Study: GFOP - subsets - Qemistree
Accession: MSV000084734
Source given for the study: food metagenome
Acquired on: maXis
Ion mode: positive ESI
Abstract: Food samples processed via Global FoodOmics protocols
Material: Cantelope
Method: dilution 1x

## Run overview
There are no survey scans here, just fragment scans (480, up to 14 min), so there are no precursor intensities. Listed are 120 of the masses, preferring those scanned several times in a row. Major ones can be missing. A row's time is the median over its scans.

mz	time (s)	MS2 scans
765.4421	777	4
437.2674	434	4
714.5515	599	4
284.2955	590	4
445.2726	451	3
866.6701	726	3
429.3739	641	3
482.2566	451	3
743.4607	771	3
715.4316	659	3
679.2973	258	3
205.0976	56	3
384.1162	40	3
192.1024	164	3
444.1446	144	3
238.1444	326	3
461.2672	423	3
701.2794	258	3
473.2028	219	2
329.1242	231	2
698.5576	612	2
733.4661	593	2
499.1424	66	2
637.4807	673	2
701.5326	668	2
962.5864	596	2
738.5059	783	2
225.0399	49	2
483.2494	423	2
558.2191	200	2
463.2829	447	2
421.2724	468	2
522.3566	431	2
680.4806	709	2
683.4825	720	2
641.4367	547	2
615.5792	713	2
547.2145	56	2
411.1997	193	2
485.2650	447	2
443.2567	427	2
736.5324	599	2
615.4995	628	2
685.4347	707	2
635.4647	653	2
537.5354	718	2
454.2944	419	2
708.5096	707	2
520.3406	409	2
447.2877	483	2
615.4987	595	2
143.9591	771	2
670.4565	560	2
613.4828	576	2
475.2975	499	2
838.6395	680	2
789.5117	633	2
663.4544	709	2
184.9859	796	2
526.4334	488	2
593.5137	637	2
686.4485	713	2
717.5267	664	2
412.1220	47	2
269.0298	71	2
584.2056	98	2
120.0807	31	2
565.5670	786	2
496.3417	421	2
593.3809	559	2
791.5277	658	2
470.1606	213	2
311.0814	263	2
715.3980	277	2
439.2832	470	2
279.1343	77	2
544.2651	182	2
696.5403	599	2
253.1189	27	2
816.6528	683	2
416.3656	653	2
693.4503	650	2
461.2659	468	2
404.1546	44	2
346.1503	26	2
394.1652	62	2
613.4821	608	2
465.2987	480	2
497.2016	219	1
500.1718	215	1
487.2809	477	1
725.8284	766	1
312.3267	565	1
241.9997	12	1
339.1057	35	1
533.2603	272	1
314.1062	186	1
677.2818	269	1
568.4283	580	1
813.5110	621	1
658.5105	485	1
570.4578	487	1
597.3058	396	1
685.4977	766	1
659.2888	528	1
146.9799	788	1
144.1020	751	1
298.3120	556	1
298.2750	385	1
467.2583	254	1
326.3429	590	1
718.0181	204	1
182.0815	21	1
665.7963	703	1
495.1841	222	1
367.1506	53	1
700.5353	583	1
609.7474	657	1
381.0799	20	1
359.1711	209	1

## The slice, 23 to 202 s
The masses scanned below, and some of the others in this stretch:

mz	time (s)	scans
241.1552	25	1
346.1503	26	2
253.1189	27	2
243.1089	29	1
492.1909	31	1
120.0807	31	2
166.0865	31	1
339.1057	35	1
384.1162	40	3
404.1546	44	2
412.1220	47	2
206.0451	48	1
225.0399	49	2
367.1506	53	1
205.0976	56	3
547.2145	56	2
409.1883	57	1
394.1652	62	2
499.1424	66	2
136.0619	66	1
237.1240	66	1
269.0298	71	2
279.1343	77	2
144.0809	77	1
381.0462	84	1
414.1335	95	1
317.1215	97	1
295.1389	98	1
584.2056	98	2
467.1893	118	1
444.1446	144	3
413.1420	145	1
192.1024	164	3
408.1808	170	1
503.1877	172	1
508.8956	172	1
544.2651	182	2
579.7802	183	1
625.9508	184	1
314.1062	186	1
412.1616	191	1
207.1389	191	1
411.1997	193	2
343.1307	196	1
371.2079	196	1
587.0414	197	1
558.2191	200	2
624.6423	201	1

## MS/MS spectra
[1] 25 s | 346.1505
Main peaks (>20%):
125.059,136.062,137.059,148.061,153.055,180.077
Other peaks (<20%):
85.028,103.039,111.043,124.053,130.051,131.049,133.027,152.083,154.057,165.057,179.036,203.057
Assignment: By mass alone: 153.055 C8H9O3+, 103.039 C4H7O3+, 85.028 C4H5O2+. No formula scored well. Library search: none.

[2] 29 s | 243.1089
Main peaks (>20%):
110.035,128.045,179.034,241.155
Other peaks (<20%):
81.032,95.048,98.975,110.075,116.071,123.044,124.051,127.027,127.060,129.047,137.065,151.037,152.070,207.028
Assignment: Best ion formula, uncertain: C9H15N4O4+. Estimated probability 0.88.
Peak formulas, by exact mass:
- m/z 152.070 C8H10NO2+ (loss of CH5N3O2)
- m/z 128.045 C4H6N3O2+ (loss of C5H9NO2)
- m/z 123.044 C7H7O2+ (loss of C2H8N4O2)
- m/z 116.071 C5H10NO2+ (loss of C4H5N3O2)
- m/z 110.035 C4H4N3O+ (loss of C5H11NO3)

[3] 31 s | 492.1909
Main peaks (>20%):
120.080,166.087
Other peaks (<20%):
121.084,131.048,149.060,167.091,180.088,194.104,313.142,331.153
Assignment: By mass alone: 166.087 C9H12NO2+, 120.080 C8H10N+. Commonly read as 120.080 (phenylalanine immonium), though other structures fit. No formula scored well. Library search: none.

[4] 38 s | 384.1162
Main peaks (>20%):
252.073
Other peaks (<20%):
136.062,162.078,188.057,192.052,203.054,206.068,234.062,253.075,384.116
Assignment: [M+H]+ of S-N6-succinyladenosine (C14H17N5O8); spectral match. C(C(=O)O)C(Nc1ncnc2c1ncn2C1OC(CO)C(O)C1O)C(=O)O No standard was run, so an isomer is possible.
Peak formulas, by exact mass:
- m/z 384.116 precursor
- m/z 252.073 C9H10N5O4+ (piece *n1cnc2c(NC(CC(=O)O)C(=O)O)ncnc21)
- m/z 234.062 C9H8N5O3+ (loss of C5H10O5)
- m/z 206.068 C8H8N5O2+ (loss of C6H10O6)
- m/z 192.052 C7H6N5O2+ (loss of C7H12O6)
- m/z 188.057 C8H6N5O+ (loss of C6H12O7)
- m/z 162.078 C7H8N5+
- m/z 136.062 C5H6N5+ protonated adenine

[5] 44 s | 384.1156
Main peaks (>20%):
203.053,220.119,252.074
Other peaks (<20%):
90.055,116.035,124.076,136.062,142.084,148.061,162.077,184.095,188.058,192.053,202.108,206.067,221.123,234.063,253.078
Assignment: Formula C14H17N5O8, ion [M+H]+. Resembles S-N6-succinyladenosine (O=C(O)CC(Nc1ncnc2c1ncn2C1OC(CO)C(O)C1O)C(=O)O) but not peak for peak; possibly an isomer.
Peak formulas, by exact mass:
- m/z 252.074 C11H12N2O5+•
- m/z 234.063 C9H8N5O3+ (loss of C5H10O5)
- m/z 206.067 C8H8N5O2+ (loss of C6H10O6)
- m/z 192.053 C9H8N2O3+•
- m/z 188.058 C10H8N2O2+•
- m/z 136.062 C5H6N5+

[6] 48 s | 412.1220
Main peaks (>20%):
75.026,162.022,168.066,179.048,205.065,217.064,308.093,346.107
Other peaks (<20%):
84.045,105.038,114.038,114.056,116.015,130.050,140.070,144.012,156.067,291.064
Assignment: By mass alone: 168.066 C8H10NO3+, 130.050 C5H8NO3+, 84.045 C4H6NO+. No formula scored well. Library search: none.

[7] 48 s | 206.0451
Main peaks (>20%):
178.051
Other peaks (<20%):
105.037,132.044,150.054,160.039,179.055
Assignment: Tentatively xanthurenic acid, O=C(O)c1cc(O)c2cccc(O)c2n1 (C10H7NO4, [M+H]+). Estimated probability 0.66. Likely class: Quinolines and derivatives.
Structure candidates for C10H7NO4 [M+H]+, most likely first:
- xanthurenic acid, O=C(O)c1cc(O)c2cccc(O)c2n1 (66%)
- 6-hydroxykynurenic acid, O=C(O)c1cc(=O)c2cc(O)ccc2[nH]1 (4%)
- other (30%)
Peak formulas, by exact mass:
- m/z 178.051 C9H8NO3+ (loss of CO)
- m/z 160.039 C9H6NO2+ (loss of CH2O2)
- m/z 150.054 C8H8NO2+ (loss of C2O2)
- m/z 132.044 C8H6NO+ (loss of C2H2O3)

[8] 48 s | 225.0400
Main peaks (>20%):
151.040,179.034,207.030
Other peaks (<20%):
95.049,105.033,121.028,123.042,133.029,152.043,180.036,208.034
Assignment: Ion C10H9O6+, likely [M+H]+ of C10H8O6; structure open. Estimated probability 0.98.
Peak formulas, by exact mass:
- m/z 207.030 C10H7O5+ (loss of H2O)
- m/z 179.034 C9H7O4+ (loss of CH2O2)
- m/z 151.040 C8H7O3+ (loss of C2H2O3)
- m/z 133.029 C8H5O2+ (loss of C2H4O4)
- m/z 121.028 C7H5O2+ (loss of C3H4O4)
- m/z 95.049 C6H7O+ (loss of C4H2O5)

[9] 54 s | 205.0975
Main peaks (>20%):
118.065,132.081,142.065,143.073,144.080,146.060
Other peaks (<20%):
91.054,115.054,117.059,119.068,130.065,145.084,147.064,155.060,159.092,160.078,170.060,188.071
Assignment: Neutral formula C11H12N2O2 ([M+H]+); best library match Tryptophan, SMILES NC(Cc1c[nH]c2ccccc12)C(=O)O.
Peak formulas, by exact mass:
- m/z 188.071 C11H10NO2+ (loss of NH3)
- m/z 170.060 C11H8NO+ (loss of H2O + NH3)
- m/z 159.092 C10H11N2+ tryptophan immonium
- m/z 146.060 C9H8NO+ (loss of C2H5NO)
- m/z 144.080 C10H10N+ (loss of CH3NO2)
- m/z 143.073 C10H9N+•
- m/z 142.065 C10H8N+ (loss of CH5NO2)
- m/z 132.081 C9H10N+ (piece *Cc1c[nH]c2ccccc12)
- m/z 130.065 C9H8N+ indolylmethyl (quinolinium)
- m/z 118.065 C8H8N+ (piece *c1c[nH]c2ccccc12)
- m/z 115.054 C9H7+ (loss of C2H6N2O2)
- m/z 91.054 C7H7+ (loss of C4H6N2O2)

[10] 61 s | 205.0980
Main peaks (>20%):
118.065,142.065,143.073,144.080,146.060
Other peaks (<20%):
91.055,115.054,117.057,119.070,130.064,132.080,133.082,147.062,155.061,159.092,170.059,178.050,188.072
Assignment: Neutral formula C11H12N2O2 ([M+H]+); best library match Tryptophan, SMILES NC(Cc1c[nH]c2ccccc12)C(=O)O.
Peak formulas, by exact mass:
- m/z 159.092 C10H11N2+ tryptophan immonium
- m/z 146.060 C9H8NO+ (loss of C2H5NO)
- m/z 144.080 C10H10N+ (loss of CH3NO2)
- m/z 143.073 C10H9N+•
- m/z 142.065 C10H8N+ (loss of CH5NO2)
- m/z 132.080 C9H10N+ (piece *Cc1c[nH]c2ccccc12)
- m/z 118.065 C8H8N+ (piece *c1c[nH]c2ccccc12)
- m/z 117.057 C8H7N+•
- m/z 115.054 C9H7+ (loss of C2H6N2O2)
- m/z 91.055 C7H7+ (loss of C4H6N2O2)

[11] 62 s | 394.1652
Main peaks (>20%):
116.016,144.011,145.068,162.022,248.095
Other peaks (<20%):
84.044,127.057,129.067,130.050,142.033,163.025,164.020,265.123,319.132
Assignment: Ion C15H28N3O7S+, likely [M+H]+ of C15H27N3O7S; structure open. Estimated probability 0.99. Likely class: Carboxylic acids and derivatives.
Structure candidates for C15H27N3O7S [M+H]+, most likely first:
- NC(CCC(=O)NC(CSCCCCCO)C(=O)NCC(=O)O)C(=O)O (9%)
- CC(C)(CCO)SCC(NC(=O)CCC(N)C(=O)O)C(=O)NCC(=O)O (9%)
- CCCC(O)CSCC(NC(=O)CCC(N)C(=O)O)C(=O)NCC(=O)O (5%)
- other (77%)
Peak formulas, by exact mass:
- m/z 319.132 C13H23N2O5S+ (loss of C2H5NO2)
- m/z 248.095 C10H18NO4S+ (loss of C5H10N2O3)
- m/z 162.022 C5H8NO3S+
- m/z 145.068 C7H13OS+
- m/z 144.011 C5H6NO2S+
- m/z 130.050 C5H8NO3+
- m/z 127.057 C7H11S+
- m/z 116.016 C4H6NOS+
- m/z 84.044 C4H6NO+

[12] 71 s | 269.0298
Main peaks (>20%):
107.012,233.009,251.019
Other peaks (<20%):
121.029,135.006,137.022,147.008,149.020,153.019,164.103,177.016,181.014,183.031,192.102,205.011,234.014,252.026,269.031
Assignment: Losses from the precursor: H2O to 251.019, 2 H2O to 233.009. No formula scored well. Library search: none.

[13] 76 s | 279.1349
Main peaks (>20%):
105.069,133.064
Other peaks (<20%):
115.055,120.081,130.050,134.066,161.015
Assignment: Best ion formula, uncertain: C14H19N2O4+. Estimated probability 0.79.
Structure candidates for C14H18N2O4 [M+H]+, most likely first:
- NC(=O)CCC(NCC=Cc1ccc(O)cc1)C(=O)O (in silico) (10%)
- other (90%)
Peak formulas, by exact mass:
- m/z 133.064 C9H9O+ (loss of C5H10N2O3)
- m/z 130.050 C5H8NO3+ (loss of C9H11NO)
- m/z 120.081 C8H10N+ (loss of C6H9NO4)
- m/z 105.069 C8H9+ (loss of C6H10N2O4)

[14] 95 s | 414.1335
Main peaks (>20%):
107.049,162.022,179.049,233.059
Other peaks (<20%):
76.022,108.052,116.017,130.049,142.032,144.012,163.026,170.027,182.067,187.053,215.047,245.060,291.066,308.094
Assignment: [M+H]+ of C17H23N3O7S; a weak lead is S-(4-Hydroxybenzyl)glutathione, NC(CCC(=O)NC(CSCc1ccc(O)cc1)C(=O)NCC(=O)O)C(=O)O or something close to it. Estimated probability 0.65. Likely class: Carboxylic acids and derivatives.
Structure candidates for C17H23N3O7S [M+H]+, most likely first:
- S-(4-Hydroxybenzyl)glutathione, NC(CCC(=O)NC(CSCc1ccc(O)cc1)C(=O)NCC(=O)O)C(=O)O (16%)
- NC(CCC(=O)NC(CSCc1ccccc1O)C(=O)NCC(=O)O)C(=O)O (3%)
- other (81%)
Peak formulas, by exact mass:
- m/z 308.094 C15H18NO4S+ (loss of C2H6N2O3)
- m/z 291.066 C10H15N2O6S+ (loss of C7H9NO)
- m/z 187.053 C7H11N2O2S+
- m/z 170.027 C7H8NO2S+
- m/z 162.022 C5H8NO3S+
- m/z 144.012 C5H6NO2S+
- m/z 142.032 C6H8NOS+
- m/z 116.017 C4H6NOS+
- m/z 107.049 C7H7O+
- m/z 76.022 C2H6NS+

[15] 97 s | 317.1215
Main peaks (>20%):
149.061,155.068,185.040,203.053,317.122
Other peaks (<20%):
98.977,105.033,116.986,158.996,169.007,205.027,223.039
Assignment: Best ion formula, uncertain: C12H22NaO8+. The call may need more than this one scan.

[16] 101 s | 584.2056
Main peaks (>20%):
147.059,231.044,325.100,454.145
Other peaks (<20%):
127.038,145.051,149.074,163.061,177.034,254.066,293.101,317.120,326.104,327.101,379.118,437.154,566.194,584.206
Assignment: Best ion formula, uncertain: C21H38N5O10S2+. Estimated probability 0.52.
Peak formulas, by exact mass:
- m/z 584.206 precursor
- m/z 566.194 C21H36N5O9S2+ (loss of H2O)
- m/z 454.145 C20H28N3O5S2+
- m/z 379.118 C14H23N2O8S+
- m/z 327.101 C14H19N2O5S+
- m/z 149.074 C5H13N2OS+
- m/z 147.059 C5H11N2OS+
- m/z 145.051 C7H5N4+
- m/z 127.038 C6H7O3+

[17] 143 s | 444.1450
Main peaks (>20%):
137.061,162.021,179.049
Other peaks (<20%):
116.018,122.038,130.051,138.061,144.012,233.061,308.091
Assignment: C18H25N3O8S, [M+H]+, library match (level 2). SMILES COc1cc(CNC(CCC(=O)NC(CS)C(=O)NCC(=O)O)C(=O)O)ccc1O.
Peak formulas, by exact mass:
- m/z 308.091 C10H18N3O6S+ (piece *NC(CCC(=O)NC(CS)C(=O)NCC(=O)O)C(=O)O)
- m/z 233.061 C11H11N3OS+•
- m/z 162.021 C5H8NO3S+ (piece *C(CS)C(=O)NCC(=O)O)
- m/z 137.061 C8H9O2+ (piece *Cc1ccc(O)c(OC)c1)
- m/z 130.051 C5H8NO3+

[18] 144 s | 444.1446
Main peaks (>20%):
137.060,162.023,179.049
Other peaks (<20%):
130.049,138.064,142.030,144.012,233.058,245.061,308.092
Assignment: [M+H]+ of C18H25N3O8S; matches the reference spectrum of COc1cc(CNC(CCC(=O)NC(CS)C(=O)NCC(=O)O)C(=O)O)ccc1O.
Peak formulas, by exact mass:
- m/z 308.092 C10H18N3O6S+ (piece *NC(CCC(=O)NC(CS)C(=O)NCC(=O)O)C(=O)O)
- m/z 245.061 C17H9O2+
- m/z 179.049 C13H7O+
- m/z 162.023 C5H8NO3S+ (piece *C(CS)C(=O)NCC(=O)O)
- m/z 144.012 C5H6NO2S+
- m/z 137.060 C8H9O2+ (piece *Cc1ccc(O)c(OC)c1)
- m/z 130.049 C5H8NO3+

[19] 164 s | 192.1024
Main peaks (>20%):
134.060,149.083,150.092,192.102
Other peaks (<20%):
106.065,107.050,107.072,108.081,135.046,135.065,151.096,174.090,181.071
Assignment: Composition C11H14NO2+; not identified further. Estimated probability 1.00.
Peak formulas, by exact mass:
- m/z 192.102 precursor
- m/z 150.092 C9H12NO+ (loss of C2H2O)
- m/z 149.083 C9H11NO+•
- m/z 134.060 C8H8NO+ (loss of C3H6O)
- m/z 108.081 C7H10N+ (loss of C4H4O2)
- m/z 107.072 C7H9N+•
- m/z 107.050 C7H7O+ (loss of C4H7NO)
- m/z 106.065 C7H8N+ (loss of C4H6O2)

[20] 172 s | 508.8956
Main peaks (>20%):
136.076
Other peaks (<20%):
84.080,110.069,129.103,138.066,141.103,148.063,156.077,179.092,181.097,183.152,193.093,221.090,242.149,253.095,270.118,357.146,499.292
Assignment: By mass alone: 136.076 C8H10NO+, 129.103 C6H13N2O+, 84.080 C5H10N+. Commonly read as 136.076 (tyrosine immonium), though other structures fit. No formula scored well. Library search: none.

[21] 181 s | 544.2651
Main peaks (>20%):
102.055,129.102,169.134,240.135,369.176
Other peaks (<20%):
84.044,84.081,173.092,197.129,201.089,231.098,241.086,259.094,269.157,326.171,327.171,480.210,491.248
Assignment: By mass alone: 173.092 C7H13N2O3+, 169.134 C9H17N2O+, 129.102 C6H13N2O+, 102.055 C4H8NO2+, 84.081 C5H10N+, 84.044 C4H6NO+. No formula scored well. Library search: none.

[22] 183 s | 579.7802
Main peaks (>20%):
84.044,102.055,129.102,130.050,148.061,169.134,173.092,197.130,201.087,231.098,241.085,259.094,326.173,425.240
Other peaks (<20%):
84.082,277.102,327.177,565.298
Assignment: By mass alone: 169.134 C9H17N2O+, 130.050 C5H8NO3+, 102.055 C4H8NO2+, 84.044 C4H6NO+. Commonly read as 84.044 (glutamate or glutamine fragment), though other structures fit. No formula scored well. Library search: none.

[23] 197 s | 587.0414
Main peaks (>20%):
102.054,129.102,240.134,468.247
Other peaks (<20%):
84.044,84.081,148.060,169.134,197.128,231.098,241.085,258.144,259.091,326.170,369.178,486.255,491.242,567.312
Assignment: By mass alone: 169.134 C9H17N2O+, 129.102 C6H13N2O+, 102.054 C4H8NO2+, 84.081 C5H10N+, 84.044 C4H6NO+. No formula scored well. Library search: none.

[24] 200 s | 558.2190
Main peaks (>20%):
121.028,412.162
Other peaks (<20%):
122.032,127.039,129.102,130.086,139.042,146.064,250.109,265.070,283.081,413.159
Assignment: Composition C25H36NO13+; not identified further. Estimated probability 0.98.
Peak formulas, by exact mass:
- m/z 413.159 C23H25O7+
- m/z 283.081 C13H15O7+
- m/z 130.086 C6H12NO2+
- m/z 127.039 C6H7O3+
- m/z 121.028 C7H5O2+

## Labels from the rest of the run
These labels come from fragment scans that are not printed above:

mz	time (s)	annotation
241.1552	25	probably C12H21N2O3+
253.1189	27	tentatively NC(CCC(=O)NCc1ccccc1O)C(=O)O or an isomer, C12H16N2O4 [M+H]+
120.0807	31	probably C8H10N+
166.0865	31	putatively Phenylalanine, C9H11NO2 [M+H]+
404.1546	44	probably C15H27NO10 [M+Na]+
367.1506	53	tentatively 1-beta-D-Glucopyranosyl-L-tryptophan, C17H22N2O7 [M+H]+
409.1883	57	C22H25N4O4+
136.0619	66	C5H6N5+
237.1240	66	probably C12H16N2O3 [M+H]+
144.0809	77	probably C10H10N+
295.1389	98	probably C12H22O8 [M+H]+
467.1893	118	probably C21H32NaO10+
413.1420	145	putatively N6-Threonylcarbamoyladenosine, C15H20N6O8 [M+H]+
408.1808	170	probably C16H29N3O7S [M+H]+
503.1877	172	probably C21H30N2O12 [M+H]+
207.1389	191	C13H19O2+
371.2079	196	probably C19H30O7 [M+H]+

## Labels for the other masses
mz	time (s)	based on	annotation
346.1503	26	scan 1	not assigned
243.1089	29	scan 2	tentatively C9H15N4O4+
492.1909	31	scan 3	not assigned
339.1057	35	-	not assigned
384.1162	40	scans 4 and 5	putatively S-N6-succinyladenosine, C14H17N5O8 [M+H]+
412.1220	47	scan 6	not assigned
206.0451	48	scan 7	tentatively xanthurenic acid, C10H7NO4 [M+H]+
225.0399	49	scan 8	probably C10H8O6 [M+H]+
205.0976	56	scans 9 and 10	putatively Tryptophan, C11H12N2O2 [M+H]+
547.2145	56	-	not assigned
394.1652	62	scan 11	probably C15H27N3O7S [M+H]+
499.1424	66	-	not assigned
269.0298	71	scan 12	not assigned
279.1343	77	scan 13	tentatively C14H19N2O4+
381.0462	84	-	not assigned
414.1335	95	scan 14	tentatively S-(4-Hydroxybenzyl)glutathione or an isomer, C17H23N3O7S [M+H]+
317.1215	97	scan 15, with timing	probably [M+Na]+ of the molecule that gives 295.1389 (C12H22O8)
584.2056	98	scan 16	tentatively C21H38N5O10S2+
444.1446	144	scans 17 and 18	putatively COc1cc(CNC(CCC(=O)NC(CS)C(=O)NCC(=O)O)C(=O)O)ccc1O, C18H25N3O8S [M+H]+
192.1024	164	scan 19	C11H14NO2+
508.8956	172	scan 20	not assigned
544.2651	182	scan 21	not assigned
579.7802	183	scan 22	not assigned
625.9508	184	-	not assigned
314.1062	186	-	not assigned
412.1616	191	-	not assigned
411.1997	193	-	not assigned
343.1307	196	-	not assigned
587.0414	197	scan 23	not assigned
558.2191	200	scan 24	C25H36NO13+
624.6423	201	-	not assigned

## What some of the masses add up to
- At 98 s, 2 masses probably come from one molecule, C12H22O8: 295.1389 [M+H]+ and 317.1215 [M+Na]+.